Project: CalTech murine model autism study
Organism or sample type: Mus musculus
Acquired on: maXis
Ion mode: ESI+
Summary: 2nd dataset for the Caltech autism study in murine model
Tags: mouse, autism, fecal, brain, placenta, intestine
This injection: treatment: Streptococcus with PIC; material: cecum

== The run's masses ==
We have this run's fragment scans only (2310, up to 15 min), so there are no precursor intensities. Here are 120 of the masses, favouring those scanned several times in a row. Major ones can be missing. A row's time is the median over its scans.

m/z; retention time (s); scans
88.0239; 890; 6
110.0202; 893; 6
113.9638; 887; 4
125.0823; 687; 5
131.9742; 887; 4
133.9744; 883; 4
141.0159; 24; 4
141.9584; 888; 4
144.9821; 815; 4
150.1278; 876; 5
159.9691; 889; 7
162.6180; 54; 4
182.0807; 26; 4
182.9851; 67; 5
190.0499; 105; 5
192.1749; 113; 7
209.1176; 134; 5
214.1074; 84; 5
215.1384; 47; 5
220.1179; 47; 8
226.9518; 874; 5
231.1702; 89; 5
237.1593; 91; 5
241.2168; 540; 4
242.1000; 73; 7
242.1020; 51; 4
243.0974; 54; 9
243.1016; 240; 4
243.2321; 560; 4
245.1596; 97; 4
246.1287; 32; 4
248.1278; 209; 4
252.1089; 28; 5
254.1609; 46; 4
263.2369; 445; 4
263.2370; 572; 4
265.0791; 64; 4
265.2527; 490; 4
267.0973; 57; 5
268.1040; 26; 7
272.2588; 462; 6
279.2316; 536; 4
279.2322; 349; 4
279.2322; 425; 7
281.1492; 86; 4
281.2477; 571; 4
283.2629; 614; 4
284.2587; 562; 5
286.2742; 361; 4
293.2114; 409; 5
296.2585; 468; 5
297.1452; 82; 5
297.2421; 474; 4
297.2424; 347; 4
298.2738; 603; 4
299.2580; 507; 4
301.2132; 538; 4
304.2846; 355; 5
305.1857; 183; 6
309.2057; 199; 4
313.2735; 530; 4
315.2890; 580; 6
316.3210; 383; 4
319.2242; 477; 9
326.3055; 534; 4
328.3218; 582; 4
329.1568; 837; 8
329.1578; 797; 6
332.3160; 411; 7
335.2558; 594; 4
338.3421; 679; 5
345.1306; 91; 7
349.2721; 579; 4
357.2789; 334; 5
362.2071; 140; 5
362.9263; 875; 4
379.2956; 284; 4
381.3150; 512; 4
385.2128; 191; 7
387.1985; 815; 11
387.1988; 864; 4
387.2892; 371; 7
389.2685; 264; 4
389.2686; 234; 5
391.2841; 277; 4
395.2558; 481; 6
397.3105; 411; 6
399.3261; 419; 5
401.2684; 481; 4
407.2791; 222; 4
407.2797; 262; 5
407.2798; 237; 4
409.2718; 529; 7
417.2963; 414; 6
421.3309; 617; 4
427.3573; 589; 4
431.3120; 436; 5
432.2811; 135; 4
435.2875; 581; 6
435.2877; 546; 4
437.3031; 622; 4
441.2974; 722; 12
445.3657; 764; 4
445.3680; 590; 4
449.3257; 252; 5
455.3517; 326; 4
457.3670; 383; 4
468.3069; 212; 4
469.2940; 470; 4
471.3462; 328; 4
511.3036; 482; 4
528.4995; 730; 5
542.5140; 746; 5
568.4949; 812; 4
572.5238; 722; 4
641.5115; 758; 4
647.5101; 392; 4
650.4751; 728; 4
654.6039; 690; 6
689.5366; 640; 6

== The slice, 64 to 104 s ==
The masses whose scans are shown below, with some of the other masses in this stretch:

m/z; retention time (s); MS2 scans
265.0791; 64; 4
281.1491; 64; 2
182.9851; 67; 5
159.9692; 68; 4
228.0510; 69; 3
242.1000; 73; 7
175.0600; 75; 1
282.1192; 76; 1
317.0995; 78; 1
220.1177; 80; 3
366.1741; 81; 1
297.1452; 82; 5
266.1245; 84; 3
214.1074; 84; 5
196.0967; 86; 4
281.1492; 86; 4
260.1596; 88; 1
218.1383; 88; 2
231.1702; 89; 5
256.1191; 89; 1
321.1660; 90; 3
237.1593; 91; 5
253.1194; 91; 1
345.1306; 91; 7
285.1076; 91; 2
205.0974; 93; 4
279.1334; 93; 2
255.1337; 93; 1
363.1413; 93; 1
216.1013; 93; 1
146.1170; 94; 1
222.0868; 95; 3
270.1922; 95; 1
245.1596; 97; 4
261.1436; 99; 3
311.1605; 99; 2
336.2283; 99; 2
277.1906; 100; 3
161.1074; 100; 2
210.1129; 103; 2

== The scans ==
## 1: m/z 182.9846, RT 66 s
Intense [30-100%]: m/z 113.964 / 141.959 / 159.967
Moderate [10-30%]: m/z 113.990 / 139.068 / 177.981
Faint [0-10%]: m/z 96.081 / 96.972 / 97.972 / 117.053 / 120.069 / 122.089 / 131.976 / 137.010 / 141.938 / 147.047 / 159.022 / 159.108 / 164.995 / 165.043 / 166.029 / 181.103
Likely inorganic or metal-containing ion.

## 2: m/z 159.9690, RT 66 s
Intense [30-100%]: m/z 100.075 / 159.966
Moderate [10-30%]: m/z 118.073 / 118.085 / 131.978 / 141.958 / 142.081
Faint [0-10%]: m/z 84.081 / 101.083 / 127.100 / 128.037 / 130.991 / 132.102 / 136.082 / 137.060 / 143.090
Tentative composition C4H2NO4S+. A better scan would help confirm this. Much of the strong signal is not assigned to this ion.

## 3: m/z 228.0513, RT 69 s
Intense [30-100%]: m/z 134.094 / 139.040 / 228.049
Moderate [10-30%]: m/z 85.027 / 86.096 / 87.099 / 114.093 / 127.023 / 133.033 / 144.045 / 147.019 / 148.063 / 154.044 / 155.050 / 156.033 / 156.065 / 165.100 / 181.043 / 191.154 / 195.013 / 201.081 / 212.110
Tentative composition C9H10NO6+. A better scan would help confirm this.

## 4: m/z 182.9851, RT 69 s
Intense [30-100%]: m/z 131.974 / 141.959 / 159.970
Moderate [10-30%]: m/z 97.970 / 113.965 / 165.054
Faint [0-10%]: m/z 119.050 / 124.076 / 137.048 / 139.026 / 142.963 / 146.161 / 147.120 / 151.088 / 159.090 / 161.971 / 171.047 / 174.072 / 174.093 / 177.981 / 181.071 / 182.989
Likely inorganic or metal-containing ion.

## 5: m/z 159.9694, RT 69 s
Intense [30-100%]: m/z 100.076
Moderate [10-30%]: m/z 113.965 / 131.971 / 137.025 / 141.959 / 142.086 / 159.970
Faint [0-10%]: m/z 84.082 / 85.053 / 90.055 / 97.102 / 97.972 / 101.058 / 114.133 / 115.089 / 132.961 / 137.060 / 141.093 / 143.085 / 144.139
Tentative composition C4H2NO4S+. A better scan would help confirm this. Much of the strong signal is not assigned to this ion.

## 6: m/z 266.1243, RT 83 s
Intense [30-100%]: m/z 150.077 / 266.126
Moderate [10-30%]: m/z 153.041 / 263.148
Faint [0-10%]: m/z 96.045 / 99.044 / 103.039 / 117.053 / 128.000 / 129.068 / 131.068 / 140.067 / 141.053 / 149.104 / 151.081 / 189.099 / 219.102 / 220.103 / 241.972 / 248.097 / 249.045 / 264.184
C11H16N5O3+; most likely C11H15N5O3 as [M+H]+. No structure assigned.
Peaks:
m/z 266.126 C11H16N5O3+ (precursor)
m/z 153.041 C5H5N4O2+
m/z 150.077 C6H8N5+
m/z 99.044 C5H7O2+
Ranked candidates for C11H15N5O3 [M+H]+:
0.41 N6-Methyl-deoxyadenosine, CNc1ncnc2c1ncn2C1CC(O)C(CO)O1
0.14 2-(hydroxymethyl)-5-(6-imino-3-methylpurin-9-yl)oxolan-3-ol, Cn1cnc(=N)c2ncn(C3CC(O)C(CO)O3)c21
0.12 2-(hydroxymethyl)-5-(6-imino-1-methylpurin-9-yl)oxolan-3-ol, Cn1cnc2c(ncn2C2CC(O)C(CO)O2)c1=N
0.33 something else

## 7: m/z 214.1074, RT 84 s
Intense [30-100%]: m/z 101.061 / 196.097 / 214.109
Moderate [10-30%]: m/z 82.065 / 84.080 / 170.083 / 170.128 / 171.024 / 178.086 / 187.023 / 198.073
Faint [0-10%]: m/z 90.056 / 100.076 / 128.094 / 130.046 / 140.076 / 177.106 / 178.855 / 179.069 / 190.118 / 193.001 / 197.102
C10H16NO4+; most likely C10H15NO4 as [M+H]+. No structure assigned.
Peaks:
m/z 214.109 C10H16NO4+ (precursor)
m/z 196.097 C10H14NO3+ (H2O lost)
m/z 178.086 C10H12NO2+ (2 H2O lost)
m/z 101.061 C5H9O2+
m/z 100.076 C5H10NO+
m/z 90.056 C3H8NO2+
m/z 84.080 C5H10N+
m/z 82.065 C5H8N+

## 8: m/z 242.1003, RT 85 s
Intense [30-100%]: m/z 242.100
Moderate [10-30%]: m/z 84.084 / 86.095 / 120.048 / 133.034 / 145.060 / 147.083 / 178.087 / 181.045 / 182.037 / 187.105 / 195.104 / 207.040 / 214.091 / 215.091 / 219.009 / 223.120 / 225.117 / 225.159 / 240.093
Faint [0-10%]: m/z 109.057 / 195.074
Ion formula C9H17NNaO5+; adduct and structure open. This ion alone may not settle the call.

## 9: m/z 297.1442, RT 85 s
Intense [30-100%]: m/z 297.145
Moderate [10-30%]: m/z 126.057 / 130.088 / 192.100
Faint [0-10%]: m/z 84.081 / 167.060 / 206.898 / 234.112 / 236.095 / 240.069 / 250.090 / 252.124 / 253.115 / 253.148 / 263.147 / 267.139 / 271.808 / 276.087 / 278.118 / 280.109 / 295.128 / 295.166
Tentative composition C14H21N2O5+. A better scan would help confirm this.

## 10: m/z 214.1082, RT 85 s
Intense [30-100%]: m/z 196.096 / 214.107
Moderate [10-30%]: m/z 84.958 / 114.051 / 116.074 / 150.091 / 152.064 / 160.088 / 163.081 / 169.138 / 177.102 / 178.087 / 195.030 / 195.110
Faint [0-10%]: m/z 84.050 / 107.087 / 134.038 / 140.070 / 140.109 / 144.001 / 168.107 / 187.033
Ion formula C10H16NO4+; adduct and structure open.

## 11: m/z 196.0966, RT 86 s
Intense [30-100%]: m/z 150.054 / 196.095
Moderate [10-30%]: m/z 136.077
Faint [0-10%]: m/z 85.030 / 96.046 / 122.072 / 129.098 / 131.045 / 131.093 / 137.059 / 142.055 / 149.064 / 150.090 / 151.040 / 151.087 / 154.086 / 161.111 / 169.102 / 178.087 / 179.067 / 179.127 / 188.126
C10H14NO3+; most likely C10H13NO3 as [M+H]+. No structure assigned.
Peaks:
m/z 196.095 C10H14NO3+ (precursor)
m/z 178.087 C10H12NO2+ (H2O lost)
m/z 154.086 C8H12NO2+ (C2H2O lost)
m/z 151.040 C8H7O3+ (C2H7N lost)
m/z 150.090 C9H12NO+ (CH2O2 lost)
m/z 150.054 C8H8NO2+ (C2H6O lost)
m/z 137.059 C8H9O2+ (C2H5NO lost)
m/z 136.077 C8H10NO+ (C2H4O2 lost)

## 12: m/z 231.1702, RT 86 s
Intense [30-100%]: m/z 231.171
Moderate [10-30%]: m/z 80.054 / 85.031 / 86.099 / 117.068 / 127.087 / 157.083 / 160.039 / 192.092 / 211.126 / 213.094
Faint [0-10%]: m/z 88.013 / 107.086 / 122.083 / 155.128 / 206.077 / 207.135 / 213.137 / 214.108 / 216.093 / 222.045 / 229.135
Ion formula C11H23N2O3+; adduct and structure open. A better scan would help confirm this.

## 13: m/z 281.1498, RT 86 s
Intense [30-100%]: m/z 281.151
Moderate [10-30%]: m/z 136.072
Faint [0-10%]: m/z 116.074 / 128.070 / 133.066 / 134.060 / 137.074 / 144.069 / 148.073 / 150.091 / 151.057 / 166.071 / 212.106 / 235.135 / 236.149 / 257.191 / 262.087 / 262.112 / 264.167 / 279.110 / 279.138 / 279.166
Ion formula C14H21N2O4+; adduct and structure open. A better scan would help confirm this.

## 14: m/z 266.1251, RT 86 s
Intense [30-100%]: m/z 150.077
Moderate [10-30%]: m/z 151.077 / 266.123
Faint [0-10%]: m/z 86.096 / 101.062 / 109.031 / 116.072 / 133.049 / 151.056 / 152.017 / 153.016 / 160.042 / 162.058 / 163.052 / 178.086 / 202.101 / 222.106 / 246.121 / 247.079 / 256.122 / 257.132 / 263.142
C11H16N5O3+; most likely C11H15N5O3 as [M+H]+. No structure assigned.
Peaks:
m/z 266.123 C11H16N5O3+ (precursor)
m/z 150.077 C6H8N5+
m/z 116.072 C5H10NO2+
m/z 86.096 C5H12N+

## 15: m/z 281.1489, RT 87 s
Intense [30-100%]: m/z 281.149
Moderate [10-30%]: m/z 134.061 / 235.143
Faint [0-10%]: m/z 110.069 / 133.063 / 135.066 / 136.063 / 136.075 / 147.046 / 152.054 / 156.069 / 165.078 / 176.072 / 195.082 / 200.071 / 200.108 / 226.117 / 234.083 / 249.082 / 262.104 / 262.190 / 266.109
Tentative composition C14H21N2O4+. A better scan would help confirm this.

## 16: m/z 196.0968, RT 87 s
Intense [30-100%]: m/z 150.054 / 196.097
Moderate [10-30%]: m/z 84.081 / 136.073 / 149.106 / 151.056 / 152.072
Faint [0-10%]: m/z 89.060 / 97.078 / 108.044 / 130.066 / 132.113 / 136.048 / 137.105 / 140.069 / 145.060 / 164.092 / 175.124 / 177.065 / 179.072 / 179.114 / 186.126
C10H14NO3+; most likely C10H13NO3 as [M+H]+. No structure assigned.

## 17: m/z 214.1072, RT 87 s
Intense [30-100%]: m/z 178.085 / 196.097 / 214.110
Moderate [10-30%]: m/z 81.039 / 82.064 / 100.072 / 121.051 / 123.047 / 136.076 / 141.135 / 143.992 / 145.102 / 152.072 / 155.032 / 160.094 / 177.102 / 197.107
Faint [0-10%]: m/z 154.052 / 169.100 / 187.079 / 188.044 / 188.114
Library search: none. No formula scored well. Losses from the precursor: H2O to 196.097, C5H8O4 to 82.064. Fragments with one fitting formula: 145.102 C11H13+.

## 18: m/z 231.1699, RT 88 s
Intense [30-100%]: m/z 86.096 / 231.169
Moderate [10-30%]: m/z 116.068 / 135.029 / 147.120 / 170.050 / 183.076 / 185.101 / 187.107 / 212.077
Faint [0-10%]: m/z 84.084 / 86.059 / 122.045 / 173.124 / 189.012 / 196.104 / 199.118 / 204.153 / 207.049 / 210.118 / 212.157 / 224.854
Tentative composition C11H23N2O3+.

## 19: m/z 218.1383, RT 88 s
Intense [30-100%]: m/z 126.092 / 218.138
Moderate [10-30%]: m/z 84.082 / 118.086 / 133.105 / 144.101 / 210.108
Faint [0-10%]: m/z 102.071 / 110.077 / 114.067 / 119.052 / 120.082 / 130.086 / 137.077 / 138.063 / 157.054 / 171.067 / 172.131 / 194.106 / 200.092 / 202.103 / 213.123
Ion formula C10H20NO4+; adduct and structure open.

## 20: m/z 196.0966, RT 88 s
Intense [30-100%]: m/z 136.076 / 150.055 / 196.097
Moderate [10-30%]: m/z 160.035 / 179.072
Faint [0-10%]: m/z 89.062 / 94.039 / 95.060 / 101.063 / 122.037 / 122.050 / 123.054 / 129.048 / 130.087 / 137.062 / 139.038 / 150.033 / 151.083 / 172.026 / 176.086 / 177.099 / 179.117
C10H14NO3+; most likely C10H13NO3 as [M+H]+. No structure assigned.
Peaks:
m/z 196.097 C10H14NO3+ (precursor)
m/z 179.072 C10H11O3+ (NH3 lost)
m/z 150.055 C8H8NO2+ (C2H6O lost)
m/z 136.076 C8H10NO+ (C2H4O2 lost)
m/z 130.087 C6H12NO2+ (C4H2O lost)

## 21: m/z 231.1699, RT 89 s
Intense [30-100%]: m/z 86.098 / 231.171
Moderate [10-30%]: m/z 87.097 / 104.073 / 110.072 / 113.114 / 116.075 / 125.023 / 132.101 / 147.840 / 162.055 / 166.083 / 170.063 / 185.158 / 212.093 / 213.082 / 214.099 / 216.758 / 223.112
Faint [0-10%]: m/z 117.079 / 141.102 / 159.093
Tentative composition C11H23N2O3+.

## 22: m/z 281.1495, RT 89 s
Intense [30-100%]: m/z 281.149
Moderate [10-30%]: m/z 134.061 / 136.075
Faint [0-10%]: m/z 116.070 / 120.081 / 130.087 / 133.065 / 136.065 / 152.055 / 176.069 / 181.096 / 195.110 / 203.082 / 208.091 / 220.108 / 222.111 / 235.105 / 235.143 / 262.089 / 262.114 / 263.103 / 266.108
Ion formula C14H21N2O4+; adduct and structure open. A better scan would help confirm this.

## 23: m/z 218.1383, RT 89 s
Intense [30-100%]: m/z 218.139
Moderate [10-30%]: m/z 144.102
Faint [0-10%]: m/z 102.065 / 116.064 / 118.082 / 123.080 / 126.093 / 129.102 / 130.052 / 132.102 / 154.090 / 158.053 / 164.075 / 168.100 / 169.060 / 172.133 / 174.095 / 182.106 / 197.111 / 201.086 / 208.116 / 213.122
Ion formula C10H20NO4+; adduct and structure open.

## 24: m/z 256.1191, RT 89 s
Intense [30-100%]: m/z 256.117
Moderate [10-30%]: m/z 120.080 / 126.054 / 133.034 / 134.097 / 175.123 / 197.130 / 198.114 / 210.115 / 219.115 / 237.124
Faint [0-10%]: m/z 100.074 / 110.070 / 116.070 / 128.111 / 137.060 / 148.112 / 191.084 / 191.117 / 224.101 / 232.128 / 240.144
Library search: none. No formula scored well. Losses from the precursor: CH2O2 to 210.115. Fragments with one fitting formula: 134.097 C9H12N+, 116.070 C5H10NO2+.

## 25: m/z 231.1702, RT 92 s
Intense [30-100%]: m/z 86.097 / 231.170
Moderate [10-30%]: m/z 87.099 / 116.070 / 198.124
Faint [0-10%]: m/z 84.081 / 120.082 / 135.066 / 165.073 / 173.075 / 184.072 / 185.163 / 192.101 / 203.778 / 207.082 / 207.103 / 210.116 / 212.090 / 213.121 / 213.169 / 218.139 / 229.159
C11H23N2O3+; most likely C11H22N2O3 as [M+H]+. No structure assigned. Class: Carboxylic acids and derivatives.
Peaks:
m/z 231.170 C11H23N2O3+ (precursor)
m/z 116.070 C5H10NO2+
m/z 86.097 C5H12N+
m/z 84.081 C5H10N+

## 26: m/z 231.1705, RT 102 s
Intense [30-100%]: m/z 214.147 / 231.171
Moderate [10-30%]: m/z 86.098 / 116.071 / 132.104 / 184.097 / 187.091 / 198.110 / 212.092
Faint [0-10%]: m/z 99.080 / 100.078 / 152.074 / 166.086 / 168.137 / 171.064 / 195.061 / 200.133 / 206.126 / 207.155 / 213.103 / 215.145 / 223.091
Tentative composition C11H23N2O3+.

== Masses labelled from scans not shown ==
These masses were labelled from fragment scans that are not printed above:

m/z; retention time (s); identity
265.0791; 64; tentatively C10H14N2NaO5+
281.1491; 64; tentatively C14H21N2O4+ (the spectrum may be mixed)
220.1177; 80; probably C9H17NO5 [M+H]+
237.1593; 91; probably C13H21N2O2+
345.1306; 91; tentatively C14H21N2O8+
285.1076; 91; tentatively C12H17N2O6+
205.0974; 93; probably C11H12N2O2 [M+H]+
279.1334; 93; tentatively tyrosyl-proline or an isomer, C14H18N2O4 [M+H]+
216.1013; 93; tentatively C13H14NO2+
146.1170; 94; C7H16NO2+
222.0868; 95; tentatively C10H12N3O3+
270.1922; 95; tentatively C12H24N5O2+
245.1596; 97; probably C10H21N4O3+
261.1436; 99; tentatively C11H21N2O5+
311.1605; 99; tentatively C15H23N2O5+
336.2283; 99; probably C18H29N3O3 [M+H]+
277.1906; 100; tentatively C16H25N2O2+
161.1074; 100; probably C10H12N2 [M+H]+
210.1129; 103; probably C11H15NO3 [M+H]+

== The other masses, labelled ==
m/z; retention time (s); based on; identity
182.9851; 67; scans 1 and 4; probably an inorganic or metal-containing ion
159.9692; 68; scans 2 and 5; tentatively C4H2NO4S+ (the spectrum may be mixed)
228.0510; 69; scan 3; tentatively C9H10NO6+
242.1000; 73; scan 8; probably C9H17NNaO5+
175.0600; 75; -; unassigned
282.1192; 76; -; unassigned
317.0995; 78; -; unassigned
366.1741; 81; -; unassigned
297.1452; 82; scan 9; tentatively C14H21N2O5+
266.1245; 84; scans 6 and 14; probably C11H15N5O3 [M+H]+
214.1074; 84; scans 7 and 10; probably C10H15NO4 [M+H]+
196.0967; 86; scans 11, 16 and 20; probably C10H13NO3 [M+H]+
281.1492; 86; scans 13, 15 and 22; probably C14H21N2O4+
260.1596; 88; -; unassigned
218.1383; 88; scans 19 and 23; probably C10H20NO4+
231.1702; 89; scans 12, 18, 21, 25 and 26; probably C11H22N2O3 [M+H]+
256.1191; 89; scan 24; unassigned
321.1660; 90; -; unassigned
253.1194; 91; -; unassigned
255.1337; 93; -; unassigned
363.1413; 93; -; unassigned